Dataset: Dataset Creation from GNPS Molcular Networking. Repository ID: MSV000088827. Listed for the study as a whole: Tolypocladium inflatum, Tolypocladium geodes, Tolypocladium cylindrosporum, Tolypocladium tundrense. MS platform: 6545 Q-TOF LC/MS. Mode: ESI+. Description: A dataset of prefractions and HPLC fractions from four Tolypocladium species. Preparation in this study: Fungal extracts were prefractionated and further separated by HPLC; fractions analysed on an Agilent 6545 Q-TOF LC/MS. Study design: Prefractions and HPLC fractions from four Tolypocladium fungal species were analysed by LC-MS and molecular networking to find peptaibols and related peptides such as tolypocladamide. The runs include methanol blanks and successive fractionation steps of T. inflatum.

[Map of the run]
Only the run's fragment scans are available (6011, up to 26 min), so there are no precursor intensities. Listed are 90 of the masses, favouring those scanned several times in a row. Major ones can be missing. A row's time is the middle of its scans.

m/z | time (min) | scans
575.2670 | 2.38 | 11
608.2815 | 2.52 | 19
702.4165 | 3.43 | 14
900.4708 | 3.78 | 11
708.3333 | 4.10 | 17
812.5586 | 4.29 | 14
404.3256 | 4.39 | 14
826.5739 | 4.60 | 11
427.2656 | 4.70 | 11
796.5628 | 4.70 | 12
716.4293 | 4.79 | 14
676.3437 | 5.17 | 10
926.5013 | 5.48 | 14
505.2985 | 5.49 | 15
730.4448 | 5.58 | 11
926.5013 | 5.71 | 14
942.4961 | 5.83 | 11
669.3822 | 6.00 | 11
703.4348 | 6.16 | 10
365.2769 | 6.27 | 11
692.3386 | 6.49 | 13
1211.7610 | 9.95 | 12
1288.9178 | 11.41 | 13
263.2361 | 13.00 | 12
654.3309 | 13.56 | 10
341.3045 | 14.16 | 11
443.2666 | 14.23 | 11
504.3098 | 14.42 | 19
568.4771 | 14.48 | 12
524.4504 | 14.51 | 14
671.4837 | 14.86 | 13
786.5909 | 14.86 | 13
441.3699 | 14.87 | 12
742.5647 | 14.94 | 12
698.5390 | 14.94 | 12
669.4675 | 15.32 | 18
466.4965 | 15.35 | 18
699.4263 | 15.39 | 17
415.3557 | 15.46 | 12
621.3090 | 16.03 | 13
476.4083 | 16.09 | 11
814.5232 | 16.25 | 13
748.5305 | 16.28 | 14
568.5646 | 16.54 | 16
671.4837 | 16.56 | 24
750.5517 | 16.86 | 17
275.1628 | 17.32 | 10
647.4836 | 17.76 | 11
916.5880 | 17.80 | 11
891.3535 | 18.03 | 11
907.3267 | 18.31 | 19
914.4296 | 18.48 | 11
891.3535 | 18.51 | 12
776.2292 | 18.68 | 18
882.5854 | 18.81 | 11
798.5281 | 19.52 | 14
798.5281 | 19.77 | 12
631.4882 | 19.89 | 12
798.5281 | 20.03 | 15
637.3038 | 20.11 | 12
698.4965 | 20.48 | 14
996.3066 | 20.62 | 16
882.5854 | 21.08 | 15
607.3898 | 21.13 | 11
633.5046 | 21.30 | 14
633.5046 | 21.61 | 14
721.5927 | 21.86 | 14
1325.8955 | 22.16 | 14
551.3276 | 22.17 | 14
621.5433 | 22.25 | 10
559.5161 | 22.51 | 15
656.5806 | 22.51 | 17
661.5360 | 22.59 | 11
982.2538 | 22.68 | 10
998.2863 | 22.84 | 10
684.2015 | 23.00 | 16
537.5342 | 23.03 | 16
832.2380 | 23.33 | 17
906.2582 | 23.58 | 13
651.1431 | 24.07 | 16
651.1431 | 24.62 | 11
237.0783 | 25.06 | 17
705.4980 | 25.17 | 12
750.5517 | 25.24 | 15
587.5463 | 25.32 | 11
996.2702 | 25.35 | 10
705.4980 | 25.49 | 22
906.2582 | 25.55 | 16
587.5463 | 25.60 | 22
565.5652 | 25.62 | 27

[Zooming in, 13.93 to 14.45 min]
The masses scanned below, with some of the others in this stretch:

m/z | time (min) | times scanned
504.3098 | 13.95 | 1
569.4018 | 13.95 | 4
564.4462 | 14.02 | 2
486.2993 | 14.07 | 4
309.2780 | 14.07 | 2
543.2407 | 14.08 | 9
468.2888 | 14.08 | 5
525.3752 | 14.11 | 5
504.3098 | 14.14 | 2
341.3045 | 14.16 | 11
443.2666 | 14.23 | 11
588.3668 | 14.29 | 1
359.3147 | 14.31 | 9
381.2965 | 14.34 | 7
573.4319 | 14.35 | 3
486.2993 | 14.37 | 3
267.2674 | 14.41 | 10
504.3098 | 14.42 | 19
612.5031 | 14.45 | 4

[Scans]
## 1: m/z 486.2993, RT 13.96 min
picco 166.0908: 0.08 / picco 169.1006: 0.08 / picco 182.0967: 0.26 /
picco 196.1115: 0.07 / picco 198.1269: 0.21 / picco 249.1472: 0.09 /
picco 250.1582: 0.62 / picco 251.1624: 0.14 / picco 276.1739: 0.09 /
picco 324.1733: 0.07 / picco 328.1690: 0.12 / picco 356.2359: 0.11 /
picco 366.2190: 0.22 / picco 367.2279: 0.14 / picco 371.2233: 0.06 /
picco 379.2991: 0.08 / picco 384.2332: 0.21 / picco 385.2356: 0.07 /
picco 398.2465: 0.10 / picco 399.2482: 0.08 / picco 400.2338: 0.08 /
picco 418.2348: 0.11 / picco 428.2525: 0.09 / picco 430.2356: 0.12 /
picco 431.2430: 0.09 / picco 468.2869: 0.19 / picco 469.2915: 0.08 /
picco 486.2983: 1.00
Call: Tentative formulas, best first: C32H40NO3+, score 0.76; C24H44N3O5S+, score 0.09. If C32H40NO3+: fragment formulas: 468.2869 C32H38NO2+, 430.2356 C28H32NO3+, 418.2348 C27H32NO3+, 398.2465 C28H32NO+, 384.2332 C27H30NO+, 367.2279 C24H31O3+, 356.2359 C26H30N+, 328.1690 C23H22NO+, 324.1733 C24H22N+, 276.1739 C20H22N+, 250.1582 C18H20N+, 249.1472 C15H21O3+, 198.1269 C14H16N+, 196.1115 C14H14N+, 182.0967 C13H12N+, 169.1006 C13H13+. Losses from the precursor: H2O to 468.2869, C4H8 to 430.2356, C5H8 to 418.2348.

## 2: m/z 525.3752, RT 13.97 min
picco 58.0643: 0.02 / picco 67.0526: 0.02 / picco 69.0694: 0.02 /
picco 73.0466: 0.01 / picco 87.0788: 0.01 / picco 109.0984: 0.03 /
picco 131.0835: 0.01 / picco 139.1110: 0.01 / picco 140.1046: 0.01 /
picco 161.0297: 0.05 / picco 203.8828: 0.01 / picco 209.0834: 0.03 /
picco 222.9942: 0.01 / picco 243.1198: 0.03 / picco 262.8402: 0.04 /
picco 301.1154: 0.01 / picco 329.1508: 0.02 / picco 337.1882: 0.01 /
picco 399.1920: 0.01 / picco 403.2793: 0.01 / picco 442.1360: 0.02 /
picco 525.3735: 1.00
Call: Fragments with one fitting formula: 69.0694 C5H9+, 58.0643 C3H8N+.

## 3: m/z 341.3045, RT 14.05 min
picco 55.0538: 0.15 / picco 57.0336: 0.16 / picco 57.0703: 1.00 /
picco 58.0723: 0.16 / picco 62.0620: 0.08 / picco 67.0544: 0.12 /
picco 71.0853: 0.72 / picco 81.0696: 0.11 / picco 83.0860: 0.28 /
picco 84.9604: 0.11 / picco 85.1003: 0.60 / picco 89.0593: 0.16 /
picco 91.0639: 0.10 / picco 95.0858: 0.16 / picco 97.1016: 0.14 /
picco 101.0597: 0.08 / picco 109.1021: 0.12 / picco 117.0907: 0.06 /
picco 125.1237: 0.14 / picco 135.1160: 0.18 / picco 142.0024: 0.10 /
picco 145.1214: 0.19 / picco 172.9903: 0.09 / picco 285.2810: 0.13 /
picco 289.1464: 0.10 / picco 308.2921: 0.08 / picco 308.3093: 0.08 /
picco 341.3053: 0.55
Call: Composition C21H41O3+; not identified further. Confidence 1.00. Likely class: Glycerolipids.
Peaks: 341.3053 C21H41O3+ (precursor); 145.1214 C8H17O2+ (C13H24O lost); 135.1160 C10H15+; 117.0907 C6H13O2+; 101.0597 C5H9O2+; 97.1016 C7H13+; 95.0858 C7H11+; 85.1003 C6H13+; 83.0860 C6H11+; 81.0696 C6H9+; 71.0853 C5H11+; 67.0544 C5H7+; 57.0703 C4H9+; 57.0336 C3H5O+; 55.0538 C4H7+

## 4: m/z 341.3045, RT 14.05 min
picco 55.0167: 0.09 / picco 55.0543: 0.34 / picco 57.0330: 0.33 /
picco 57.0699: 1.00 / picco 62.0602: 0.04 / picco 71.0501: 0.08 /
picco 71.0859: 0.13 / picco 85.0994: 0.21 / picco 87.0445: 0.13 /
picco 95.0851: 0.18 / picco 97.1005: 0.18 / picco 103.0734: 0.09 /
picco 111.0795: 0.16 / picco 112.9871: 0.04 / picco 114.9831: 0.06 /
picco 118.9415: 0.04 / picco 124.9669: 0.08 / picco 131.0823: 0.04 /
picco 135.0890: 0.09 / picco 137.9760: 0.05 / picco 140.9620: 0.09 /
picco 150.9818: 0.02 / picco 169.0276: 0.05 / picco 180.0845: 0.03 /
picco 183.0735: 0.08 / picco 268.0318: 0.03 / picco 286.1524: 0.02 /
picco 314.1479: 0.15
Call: Composition C21H41O3+; not identified further. Confidence 1.00.
Peaks: 111.0795 C7H11O+; 97.1005 C7H13+; 95.0851 C7H11+; 87.0445 C4H7O2+; 71.0859 C5H11+; 71.0501 C4H7O+; 57.0699 C4H9+; 57.0330 C3H5O+; 55.0543 C4H7+

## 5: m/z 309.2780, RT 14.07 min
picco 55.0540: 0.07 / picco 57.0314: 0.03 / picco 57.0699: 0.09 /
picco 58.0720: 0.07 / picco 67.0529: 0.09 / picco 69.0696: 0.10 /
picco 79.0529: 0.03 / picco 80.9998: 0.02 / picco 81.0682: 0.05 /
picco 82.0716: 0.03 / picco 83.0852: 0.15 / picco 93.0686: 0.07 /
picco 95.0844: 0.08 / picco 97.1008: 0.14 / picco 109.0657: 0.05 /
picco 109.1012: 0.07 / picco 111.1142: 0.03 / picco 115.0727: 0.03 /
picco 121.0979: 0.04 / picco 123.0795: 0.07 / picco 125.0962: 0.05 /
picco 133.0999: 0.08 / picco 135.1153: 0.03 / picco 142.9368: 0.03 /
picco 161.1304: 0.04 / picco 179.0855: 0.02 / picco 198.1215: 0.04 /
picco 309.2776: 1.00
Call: Fragments with one fitting formula: 125.0962 C8H13O+, 109.1012 C8H13+, 97.1008 C7H13+, 83.0852 C6H11+, 69.0696 C5H9+, 57.0699 C4H9+, 55.0540 C4H7+.

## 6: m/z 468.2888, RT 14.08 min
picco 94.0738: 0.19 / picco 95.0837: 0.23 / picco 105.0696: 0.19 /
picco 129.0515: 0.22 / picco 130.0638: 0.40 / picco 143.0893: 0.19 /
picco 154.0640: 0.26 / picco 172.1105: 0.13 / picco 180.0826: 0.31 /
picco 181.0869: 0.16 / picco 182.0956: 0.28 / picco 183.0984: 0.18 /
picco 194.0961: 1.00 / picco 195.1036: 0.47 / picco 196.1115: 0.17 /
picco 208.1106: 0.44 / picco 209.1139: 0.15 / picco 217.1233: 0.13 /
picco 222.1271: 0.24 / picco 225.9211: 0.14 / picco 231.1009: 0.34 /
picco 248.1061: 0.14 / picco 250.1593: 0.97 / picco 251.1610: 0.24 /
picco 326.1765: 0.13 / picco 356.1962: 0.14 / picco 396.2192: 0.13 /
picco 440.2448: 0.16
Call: Fragments with one fitting formula: 105.0696 C8H9+.

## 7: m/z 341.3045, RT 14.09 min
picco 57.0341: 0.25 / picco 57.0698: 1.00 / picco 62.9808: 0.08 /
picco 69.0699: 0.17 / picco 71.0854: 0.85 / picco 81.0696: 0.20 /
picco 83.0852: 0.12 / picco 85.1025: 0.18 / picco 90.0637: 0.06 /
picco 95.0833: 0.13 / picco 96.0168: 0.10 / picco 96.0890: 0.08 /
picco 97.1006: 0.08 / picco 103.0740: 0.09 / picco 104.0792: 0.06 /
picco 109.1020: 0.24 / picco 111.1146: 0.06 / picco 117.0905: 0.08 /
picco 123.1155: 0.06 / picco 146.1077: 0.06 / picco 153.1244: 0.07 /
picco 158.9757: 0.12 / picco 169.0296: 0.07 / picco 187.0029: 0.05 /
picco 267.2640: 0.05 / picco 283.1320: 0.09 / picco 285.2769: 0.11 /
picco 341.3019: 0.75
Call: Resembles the [M+H-H2O]+ spectrum of MG 14:0 (m/z 285.2424); the precursor differs by +C4H8. Ion formula C21H41O3+. Reads as C4H8 more (longer chain). The scaffold is a hypothesis.
Peaks: 341.3019 C21H41O3+ (precursor); 285.2769 C18H37O2+ (C3H4O lost); 109.1020 C8H13+; 97.1006 C7H13+; 83.0852 C6H11+; 81.0696 C6H9+; 71.0854 C5H11+; 69.0699 C5H9+; 57.0698 C4H9+; 57.0341 C3H5O+

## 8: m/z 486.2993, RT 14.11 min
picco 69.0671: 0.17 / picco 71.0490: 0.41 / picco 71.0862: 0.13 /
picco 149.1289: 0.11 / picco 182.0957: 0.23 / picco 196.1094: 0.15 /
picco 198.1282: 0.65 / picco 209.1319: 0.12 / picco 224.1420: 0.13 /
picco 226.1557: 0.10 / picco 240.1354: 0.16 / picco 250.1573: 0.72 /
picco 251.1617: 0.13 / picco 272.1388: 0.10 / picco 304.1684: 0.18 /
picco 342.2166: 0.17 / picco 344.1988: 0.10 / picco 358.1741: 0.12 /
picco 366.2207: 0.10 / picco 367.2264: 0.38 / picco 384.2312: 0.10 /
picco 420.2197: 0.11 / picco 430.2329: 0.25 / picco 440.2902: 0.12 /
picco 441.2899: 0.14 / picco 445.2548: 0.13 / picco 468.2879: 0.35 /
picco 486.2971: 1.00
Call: Tentative composition C32H40NO3+. Another ion of the same compound would help confirm this. Confidence 0.59.
Peaks: 486.2971 C32H40NO3+ (precursor); 468.2879 C32H38NO2+ (H2O lost); 384.2312 C27H30NO+ (C5H10O2 lost); 367.2264 C24H31O3+ (C8H9N lost); 366.2207 C27H28N+ (C5H12O3 lost); 344.1988 C24H26NO+ (C8H14O2 lost); 342.2166 C22H30O3+•; 304.1684 C21H22NO+ (C11H18O2 lost); 272.1388 C17H20O3+•; 250.1573 C18H20N+; 224.1420 C16H18N+; 209.1319 C16H17+; 198.1282 C14H16N+; 196.1094 C11H16O3+•; 182.0957 C13H12N+; 71.0862 C5H11+; 71.0490 C4H7O+

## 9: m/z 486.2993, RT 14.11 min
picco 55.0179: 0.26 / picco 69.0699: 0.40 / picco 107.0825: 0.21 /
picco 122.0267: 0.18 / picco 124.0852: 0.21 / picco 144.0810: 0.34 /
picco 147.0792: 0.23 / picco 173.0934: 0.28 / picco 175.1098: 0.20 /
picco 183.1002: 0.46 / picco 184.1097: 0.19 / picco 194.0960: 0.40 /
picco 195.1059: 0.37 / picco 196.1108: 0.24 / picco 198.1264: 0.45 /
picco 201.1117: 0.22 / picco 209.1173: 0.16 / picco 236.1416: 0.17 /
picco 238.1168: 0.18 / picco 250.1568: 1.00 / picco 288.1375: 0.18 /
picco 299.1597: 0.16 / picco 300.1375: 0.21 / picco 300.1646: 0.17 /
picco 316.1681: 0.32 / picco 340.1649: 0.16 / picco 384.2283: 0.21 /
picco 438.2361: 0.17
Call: Tentative composition C32H40NO3+. Another ion of the same compound would help confirm this. Confidence 0.59.
Peaks: 316.1681 C22H22NO+ (C10H18O2 lost); 300.1375 C21H18NO+ (C11H22O2 lost); 288.1375 C20H18NO+ (C12H22O2 lost); 250.1568 C15H22O3+•; 236.1416 C17H18N+; 209.1173 C12H17O3+; 198.1264 C14H16N+; 196.1108 C14H14N+; 194.0960 C14H12N+; 183.1002 C10H15O3+; 144.0810 C10H10N+; 69.0699 C5H9+; 55.0179 C3H3O+

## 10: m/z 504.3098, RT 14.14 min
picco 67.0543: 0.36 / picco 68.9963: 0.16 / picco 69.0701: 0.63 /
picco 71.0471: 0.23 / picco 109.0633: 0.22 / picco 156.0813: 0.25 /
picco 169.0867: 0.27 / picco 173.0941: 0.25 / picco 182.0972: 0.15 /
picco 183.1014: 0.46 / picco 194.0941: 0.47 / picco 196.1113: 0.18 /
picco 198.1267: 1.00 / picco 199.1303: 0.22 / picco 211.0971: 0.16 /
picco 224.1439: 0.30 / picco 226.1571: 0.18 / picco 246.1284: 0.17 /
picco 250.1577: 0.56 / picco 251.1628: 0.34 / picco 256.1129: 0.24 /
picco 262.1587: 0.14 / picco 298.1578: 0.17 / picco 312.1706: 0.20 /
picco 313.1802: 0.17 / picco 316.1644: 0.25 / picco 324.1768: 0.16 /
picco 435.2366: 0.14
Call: Tentative composition C32H42NO4+. This scan alone may not settle the call. Confidence 0.76.
Chance of each structure for C32H41NO4 [M+H]+: Sulpinine A, C=CC(C)(C)c1ccc2c3c([nH]c2c1)C1(C)C(CCC2(O)C45OC4C(O)C(C(=C)C)OC5CCC12C)C3: 0.10; other: 0.90
Peaks: 313.1802 C20H25O3+ (C12H17NO lost); 312.1706 C20H24O3+•; 298.1578 C22H20N+; 262.1587 C19H20N+; 256.1129 C19H14N+; 251.1628 C15H23O3+; 250.1577 C18H20N+; 246.1284 C18H16N+; 224.1439 C16H18N+; 211.0971 C11H15O4+; 198.1267 C14H16N+; 196.1113 C14H14N+; 194.0941 C11H14O3+•; 183.1014 C10H15O3+; 182.0972 C13H12N+; 169.0867 C9H13O3+; 156.0813 C11H10N+; 69.0701 C5H9+; 68.9963 C3HO2+; 67.0543 C5H7+

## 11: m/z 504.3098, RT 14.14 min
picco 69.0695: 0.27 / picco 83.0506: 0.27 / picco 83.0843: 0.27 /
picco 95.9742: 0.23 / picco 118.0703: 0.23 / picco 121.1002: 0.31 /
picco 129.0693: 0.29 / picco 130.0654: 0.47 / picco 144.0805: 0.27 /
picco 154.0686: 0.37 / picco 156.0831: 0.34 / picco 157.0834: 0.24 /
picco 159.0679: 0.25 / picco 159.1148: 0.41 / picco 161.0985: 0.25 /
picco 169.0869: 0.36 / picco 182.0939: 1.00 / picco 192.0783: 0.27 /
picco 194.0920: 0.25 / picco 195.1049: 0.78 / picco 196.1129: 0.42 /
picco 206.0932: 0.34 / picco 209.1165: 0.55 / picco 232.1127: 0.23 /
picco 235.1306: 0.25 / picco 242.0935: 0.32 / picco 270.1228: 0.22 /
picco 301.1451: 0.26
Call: Tentative composition C32H42NO4+. This scan alone may not settle the call. Confidence 0.76.
Chance of each structure for C32H41NO4 [M+H]+: Sulpinine A, C=CC(C)(C)c1ccc2c3c([nH]c2c1)C1(C)C(CCC2(O)C45OC4C(O)C(C(=C)C)OC5CCC12C)C3: 0.10; other: 0.90
Peaks: 301.1451 C21H19NO+•; 242.0935 C15H14O3+•; 232.1127 C17H14N+; 209.1165 C12H17O3+; 206.0932 C12H14O3+•; 196.1129 C14H14N+; 195.1049 C14H13N+•; 192.0783 C11H12O3+•; 182.0939 C10H14O3+•; 159.0679 C10H9NO+•; 144.0805 C10H10N+; 130.0654 C9H8N+; 129.0693 C10H9+; 121.1002 C9H13+; 69.0695 C5H9+

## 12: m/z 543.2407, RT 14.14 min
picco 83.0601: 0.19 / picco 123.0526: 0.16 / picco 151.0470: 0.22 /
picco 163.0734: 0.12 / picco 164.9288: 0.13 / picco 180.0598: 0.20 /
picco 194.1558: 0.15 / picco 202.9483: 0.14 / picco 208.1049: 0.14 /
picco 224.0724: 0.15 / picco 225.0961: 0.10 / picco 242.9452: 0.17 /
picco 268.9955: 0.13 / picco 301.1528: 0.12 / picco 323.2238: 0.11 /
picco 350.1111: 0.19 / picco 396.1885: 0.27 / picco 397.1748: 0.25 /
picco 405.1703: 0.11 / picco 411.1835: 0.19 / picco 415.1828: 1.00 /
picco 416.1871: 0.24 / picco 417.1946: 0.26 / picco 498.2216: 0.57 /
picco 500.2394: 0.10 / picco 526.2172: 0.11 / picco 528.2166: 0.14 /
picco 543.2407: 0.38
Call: Losses from the precursor: CH3NO to 498.2216. Fragments with one fitting formula: 83.0601 C4H7N2+.

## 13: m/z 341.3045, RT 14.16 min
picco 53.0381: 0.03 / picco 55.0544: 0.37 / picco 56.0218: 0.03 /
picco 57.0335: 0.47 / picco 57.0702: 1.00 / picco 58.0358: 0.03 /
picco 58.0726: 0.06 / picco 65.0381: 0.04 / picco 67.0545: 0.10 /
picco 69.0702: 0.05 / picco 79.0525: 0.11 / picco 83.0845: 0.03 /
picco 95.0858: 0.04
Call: Composition C21H41O3+; not identified further. Confidence 1.00.
Peaks: 69.0702 C5H9+; 67.0545 C5H7+; 65.0381 C5H5+; 57.0702 C4H9+; 57.0335 C3H5O+; 55.0544 C4H7+

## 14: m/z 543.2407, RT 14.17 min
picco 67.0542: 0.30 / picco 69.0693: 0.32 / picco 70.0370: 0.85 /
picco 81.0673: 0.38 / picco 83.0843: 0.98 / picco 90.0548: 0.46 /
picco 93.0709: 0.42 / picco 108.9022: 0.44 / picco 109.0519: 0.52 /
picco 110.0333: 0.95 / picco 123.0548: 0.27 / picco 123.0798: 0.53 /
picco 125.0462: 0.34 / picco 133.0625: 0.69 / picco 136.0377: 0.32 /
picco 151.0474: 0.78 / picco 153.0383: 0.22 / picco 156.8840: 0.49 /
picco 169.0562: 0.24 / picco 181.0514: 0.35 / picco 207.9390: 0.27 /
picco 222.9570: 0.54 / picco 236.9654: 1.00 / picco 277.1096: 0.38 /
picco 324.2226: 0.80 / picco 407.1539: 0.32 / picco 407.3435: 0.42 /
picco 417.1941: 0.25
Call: Fragments with one fitting formula: 90.0548 C3H8NO2+, 69.0693 C5H9+, 67.0542 C5H7+.

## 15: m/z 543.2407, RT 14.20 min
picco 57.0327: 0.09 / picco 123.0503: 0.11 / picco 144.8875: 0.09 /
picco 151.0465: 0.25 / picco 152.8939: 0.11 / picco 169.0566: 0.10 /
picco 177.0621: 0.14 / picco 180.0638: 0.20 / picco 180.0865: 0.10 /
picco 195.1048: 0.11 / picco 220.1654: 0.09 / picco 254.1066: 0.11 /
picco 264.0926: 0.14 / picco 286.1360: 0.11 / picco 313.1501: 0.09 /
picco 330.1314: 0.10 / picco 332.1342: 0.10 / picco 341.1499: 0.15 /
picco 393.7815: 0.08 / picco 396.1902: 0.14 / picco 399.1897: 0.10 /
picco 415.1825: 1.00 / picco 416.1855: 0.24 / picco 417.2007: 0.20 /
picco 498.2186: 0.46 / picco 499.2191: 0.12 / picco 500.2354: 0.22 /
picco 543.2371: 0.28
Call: Losses from the precursor: HNCO to 500.2354, CH3NO to 498.2186. Fragments with one fitting formula: 57.0327 C3H5O+.

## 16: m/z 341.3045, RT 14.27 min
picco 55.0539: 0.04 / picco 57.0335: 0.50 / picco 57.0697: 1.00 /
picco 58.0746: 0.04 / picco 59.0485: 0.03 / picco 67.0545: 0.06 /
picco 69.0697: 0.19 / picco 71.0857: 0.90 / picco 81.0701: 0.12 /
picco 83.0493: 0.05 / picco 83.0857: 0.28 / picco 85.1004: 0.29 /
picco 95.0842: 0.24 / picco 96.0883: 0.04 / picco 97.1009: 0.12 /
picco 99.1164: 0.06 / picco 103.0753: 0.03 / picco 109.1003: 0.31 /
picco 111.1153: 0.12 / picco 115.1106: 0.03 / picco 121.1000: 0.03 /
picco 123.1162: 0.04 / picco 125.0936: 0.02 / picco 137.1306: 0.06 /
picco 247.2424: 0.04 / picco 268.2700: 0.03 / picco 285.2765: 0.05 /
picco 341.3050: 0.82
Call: Composition C21H41O3+; not identified further. Confidence 1.00. Likely class: Glycerolipids.
Peaks: 341.3050 C21H41O3+ (precursor); 247.2424 C18H31+; 123.1162 C9H15+; 109.1003 C8H13+; 99.1164 C7H15+; 97.1009 C7H13+; 85.1004 C6H13+; 83.0857 C6H11+; 83.0493 C5H7O+; 81.0701 C6H9+; 71.0857 C5H11+; 69.0697 C5H9+; 67.0545 C5H7+; 57.0697 C4H9+; 57.0335 C3H5O+; 55.0539 C4H7+

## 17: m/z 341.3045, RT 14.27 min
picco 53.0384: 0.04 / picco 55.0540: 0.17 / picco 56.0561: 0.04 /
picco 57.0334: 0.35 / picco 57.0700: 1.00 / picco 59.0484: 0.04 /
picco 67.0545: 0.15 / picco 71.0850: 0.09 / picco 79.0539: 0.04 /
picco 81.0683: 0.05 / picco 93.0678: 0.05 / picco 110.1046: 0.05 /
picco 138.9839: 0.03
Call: Tentatively the lipid MG 18:0 (C21H42O4, [M+H-H2O]+). Confidence 0.56.
Peaks: 71.0850 C5H11+; 67.0545 C5H7+; 57.0700 C4H9+; 57.0334 C3H5O+; 55.0540 C4H7+; 53.0384 C4H5+

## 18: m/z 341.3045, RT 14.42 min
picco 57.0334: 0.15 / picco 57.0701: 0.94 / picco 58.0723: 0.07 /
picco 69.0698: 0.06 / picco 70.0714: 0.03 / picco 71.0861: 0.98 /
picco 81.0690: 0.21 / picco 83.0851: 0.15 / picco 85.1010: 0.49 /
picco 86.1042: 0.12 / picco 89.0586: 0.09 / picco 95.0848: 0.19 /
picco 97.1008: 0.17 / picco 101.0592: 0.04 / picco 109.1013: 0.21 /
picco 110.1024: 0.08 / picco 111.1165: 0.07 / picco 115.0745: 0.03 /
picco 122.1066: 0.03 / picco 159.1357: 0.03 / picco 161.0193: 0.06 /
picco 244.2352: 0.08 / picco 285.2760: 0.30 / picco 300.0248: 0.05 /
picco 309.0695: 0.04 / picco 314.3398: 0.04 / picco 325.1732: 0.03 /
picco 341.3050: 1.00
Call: Composition C21H41O3+; not identified further. Confidence 1.00. Likely class: Glycerolipids.
Peaks: 341.3050 C21H41O3+ (precursor); 111.1165 C8H15+; 109.1013 C8H13+; 101.0592 C5H9O2+; 97.1008 C7H13+; 95.0848 C7H11+; 85.1010 C6H13+; 83.0851 C6H11+; 81.0690 C6H9+; 71.0861 C5H11+; 69.0698 C5H9+; 57.0701 C4H9+; 57.0334 C3H5O+

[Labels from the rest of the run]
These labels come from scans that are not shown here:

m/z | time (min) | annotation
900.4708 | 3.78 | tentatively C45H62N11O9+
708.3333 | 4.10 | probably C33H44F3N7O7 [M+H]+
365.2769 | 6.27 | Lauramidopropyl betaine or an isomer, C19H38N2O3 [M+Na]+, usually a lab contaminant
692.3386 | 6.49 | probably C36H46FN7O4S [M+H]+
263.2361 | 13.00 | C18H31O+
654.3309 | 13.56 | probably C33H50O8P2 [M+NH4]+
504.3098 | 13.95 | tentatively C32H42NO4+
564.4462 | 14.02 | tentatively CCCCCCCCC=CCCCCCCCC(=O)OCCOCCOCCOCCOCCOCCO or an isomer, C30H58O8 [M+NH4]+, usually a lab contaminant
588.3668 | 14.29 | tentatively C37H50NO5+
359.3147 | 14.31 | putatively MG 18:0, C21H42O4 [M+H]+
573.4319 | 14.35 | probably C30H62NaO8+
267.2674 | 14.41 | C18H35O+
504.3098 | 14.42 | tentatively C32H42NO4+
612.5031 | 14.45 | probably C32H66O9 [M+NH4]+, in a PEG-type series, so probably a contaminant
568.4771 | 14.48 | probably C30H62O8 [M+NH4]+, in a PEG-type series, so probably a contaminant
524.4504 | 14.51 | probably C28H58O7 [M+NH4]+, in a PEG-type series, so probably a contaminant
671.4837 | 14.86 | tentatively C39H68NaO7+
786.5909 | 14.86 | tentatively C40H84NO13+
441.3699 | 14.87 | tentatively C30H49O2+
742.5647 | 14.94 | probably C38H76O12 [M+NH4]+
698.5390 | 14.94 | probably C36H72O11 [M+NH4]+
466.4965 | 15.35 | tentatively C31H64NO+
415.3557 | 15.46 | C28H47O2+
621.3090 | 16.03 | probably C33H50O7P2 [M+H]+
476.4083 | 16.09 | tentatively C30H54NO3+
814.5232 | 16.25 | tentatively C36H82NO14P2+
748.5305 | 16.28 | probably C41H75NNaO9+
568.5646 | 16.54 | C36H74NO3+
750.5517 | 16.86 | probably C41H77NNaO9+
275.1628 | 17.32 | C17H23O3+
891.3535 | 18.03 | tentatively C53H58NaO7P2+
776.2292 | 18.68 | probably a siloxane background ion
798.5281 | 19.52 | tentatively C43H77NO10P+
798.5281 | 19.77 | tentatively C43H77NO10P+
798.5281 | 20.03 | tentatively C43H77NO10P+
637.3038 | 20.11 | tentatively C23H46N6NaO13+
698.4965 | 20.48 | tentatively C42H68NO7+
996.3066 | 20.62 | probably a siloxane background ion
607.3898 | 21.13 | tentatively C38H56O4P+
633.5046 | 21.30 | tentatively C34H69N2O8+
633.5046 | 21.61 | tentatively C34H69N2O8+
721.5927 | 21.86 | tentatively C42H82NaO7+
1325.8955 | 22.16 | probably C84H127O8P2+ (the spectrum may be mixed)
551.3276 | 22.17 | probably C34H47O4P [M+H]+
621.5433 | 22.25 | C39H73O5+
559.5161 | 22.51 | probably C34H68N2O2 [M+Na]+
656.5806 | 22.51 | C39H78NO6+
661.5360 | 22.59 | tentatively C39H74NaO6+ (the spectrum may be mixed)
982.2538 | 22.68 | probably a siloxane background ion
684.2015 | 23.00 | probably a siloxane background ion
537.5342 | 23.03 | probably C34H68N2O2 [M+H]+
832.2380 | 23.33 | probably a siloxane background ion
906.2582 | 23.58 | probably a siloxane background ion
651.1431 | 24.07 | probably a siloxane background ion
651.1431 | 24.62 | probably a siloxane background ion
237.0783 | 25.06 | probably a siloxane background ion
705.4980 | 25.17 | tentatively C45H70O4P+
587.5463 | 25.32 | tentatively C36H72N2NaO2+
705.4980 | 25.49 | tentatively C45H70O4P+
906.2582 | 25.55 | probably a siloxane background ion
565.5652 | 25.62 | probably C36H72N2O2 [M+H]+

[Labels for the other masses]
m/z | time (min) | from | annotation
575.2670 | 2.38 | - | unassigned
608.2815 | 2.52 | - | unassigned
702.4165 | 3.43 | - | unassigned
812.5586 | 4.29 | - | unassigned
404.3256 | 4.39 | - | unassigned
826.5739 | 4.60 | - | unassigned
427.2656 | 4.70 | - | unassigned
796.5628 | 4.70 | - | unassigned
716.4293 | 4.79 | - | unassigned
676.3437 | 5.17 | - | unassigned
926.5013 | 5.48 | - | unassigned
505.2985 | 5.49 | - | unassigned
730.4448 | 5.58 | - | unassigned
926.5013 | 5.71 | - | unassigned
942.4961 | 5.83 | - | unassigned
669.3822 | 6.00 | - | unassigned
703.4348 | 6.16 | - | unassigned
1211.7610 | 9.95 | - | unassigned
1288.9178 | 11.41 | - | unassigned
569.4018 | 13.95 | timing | probably [M+Na]+ of the molecule that gives 564.4462 (tentatively CCCCCCCCC=CCCCCCCCC(=O)OCCOCCOCCOCCOCCOCCO or an isomer), usually a lab contaminant
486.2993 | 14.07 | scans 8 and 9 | tentatively C32H40NO3+
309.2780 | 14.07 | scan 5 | unassigned
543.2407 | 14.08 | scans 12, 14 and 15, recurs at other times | unassigned (perhaps background, or a peak's tail)
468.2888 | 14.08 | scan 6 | unassigned
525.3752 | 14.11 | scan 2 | unassigned
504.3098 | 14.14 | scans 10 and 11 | tentatively C32H42NO4+
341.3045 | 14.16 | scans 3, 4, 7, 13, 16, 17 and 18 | tentatively MG 18:0, C21H42O4 [M+H-H2O]+
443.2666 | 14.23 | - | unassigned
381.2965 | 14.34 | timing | probably [M+Na]+ of the molecule that gives 359.3147 (putatively MG 18:0)
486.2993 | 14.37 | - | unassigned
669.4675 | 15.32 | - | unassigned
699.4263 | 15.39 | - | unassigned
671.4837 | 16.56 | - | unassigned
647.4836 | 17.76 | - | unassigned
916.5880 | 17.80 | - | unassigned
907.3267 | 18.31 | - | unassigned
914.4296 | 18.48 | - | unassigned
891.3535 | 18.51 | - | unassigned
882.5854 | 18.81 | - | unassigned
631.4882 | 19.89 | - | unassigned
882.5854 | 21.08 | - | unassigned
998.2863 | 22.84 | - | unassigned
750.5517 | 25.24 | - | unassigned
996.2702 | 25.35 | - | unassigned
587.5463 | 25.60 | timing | probably [M+Na]+ of the molecule that gives 565.5652 (C36H72N2O2)

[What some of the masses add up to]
- At 14.02 min, 2 masses probably come from one molecule, tentatively CCCCCCCCC=CCCCCCCCC(=O)OCCOCCOCCOCCOCCOCCO or an isomer (C30H58O8), usually a lab contaminant: 564.4462 [M+NH4]+ and 569.4018 [M+Na]+.
- At 14.31 min, 2 masses probably come from one molecule, putatively MG 18:0 (C21H42O4): 359.3147 [M+H]+ and 381.2965 [M+Na]+.
- At 25.62 min, 2 masses probably come from one molecule, C36H72N2O2: 565.5652 [M+H]+ and 587.5463 [M+Na]+.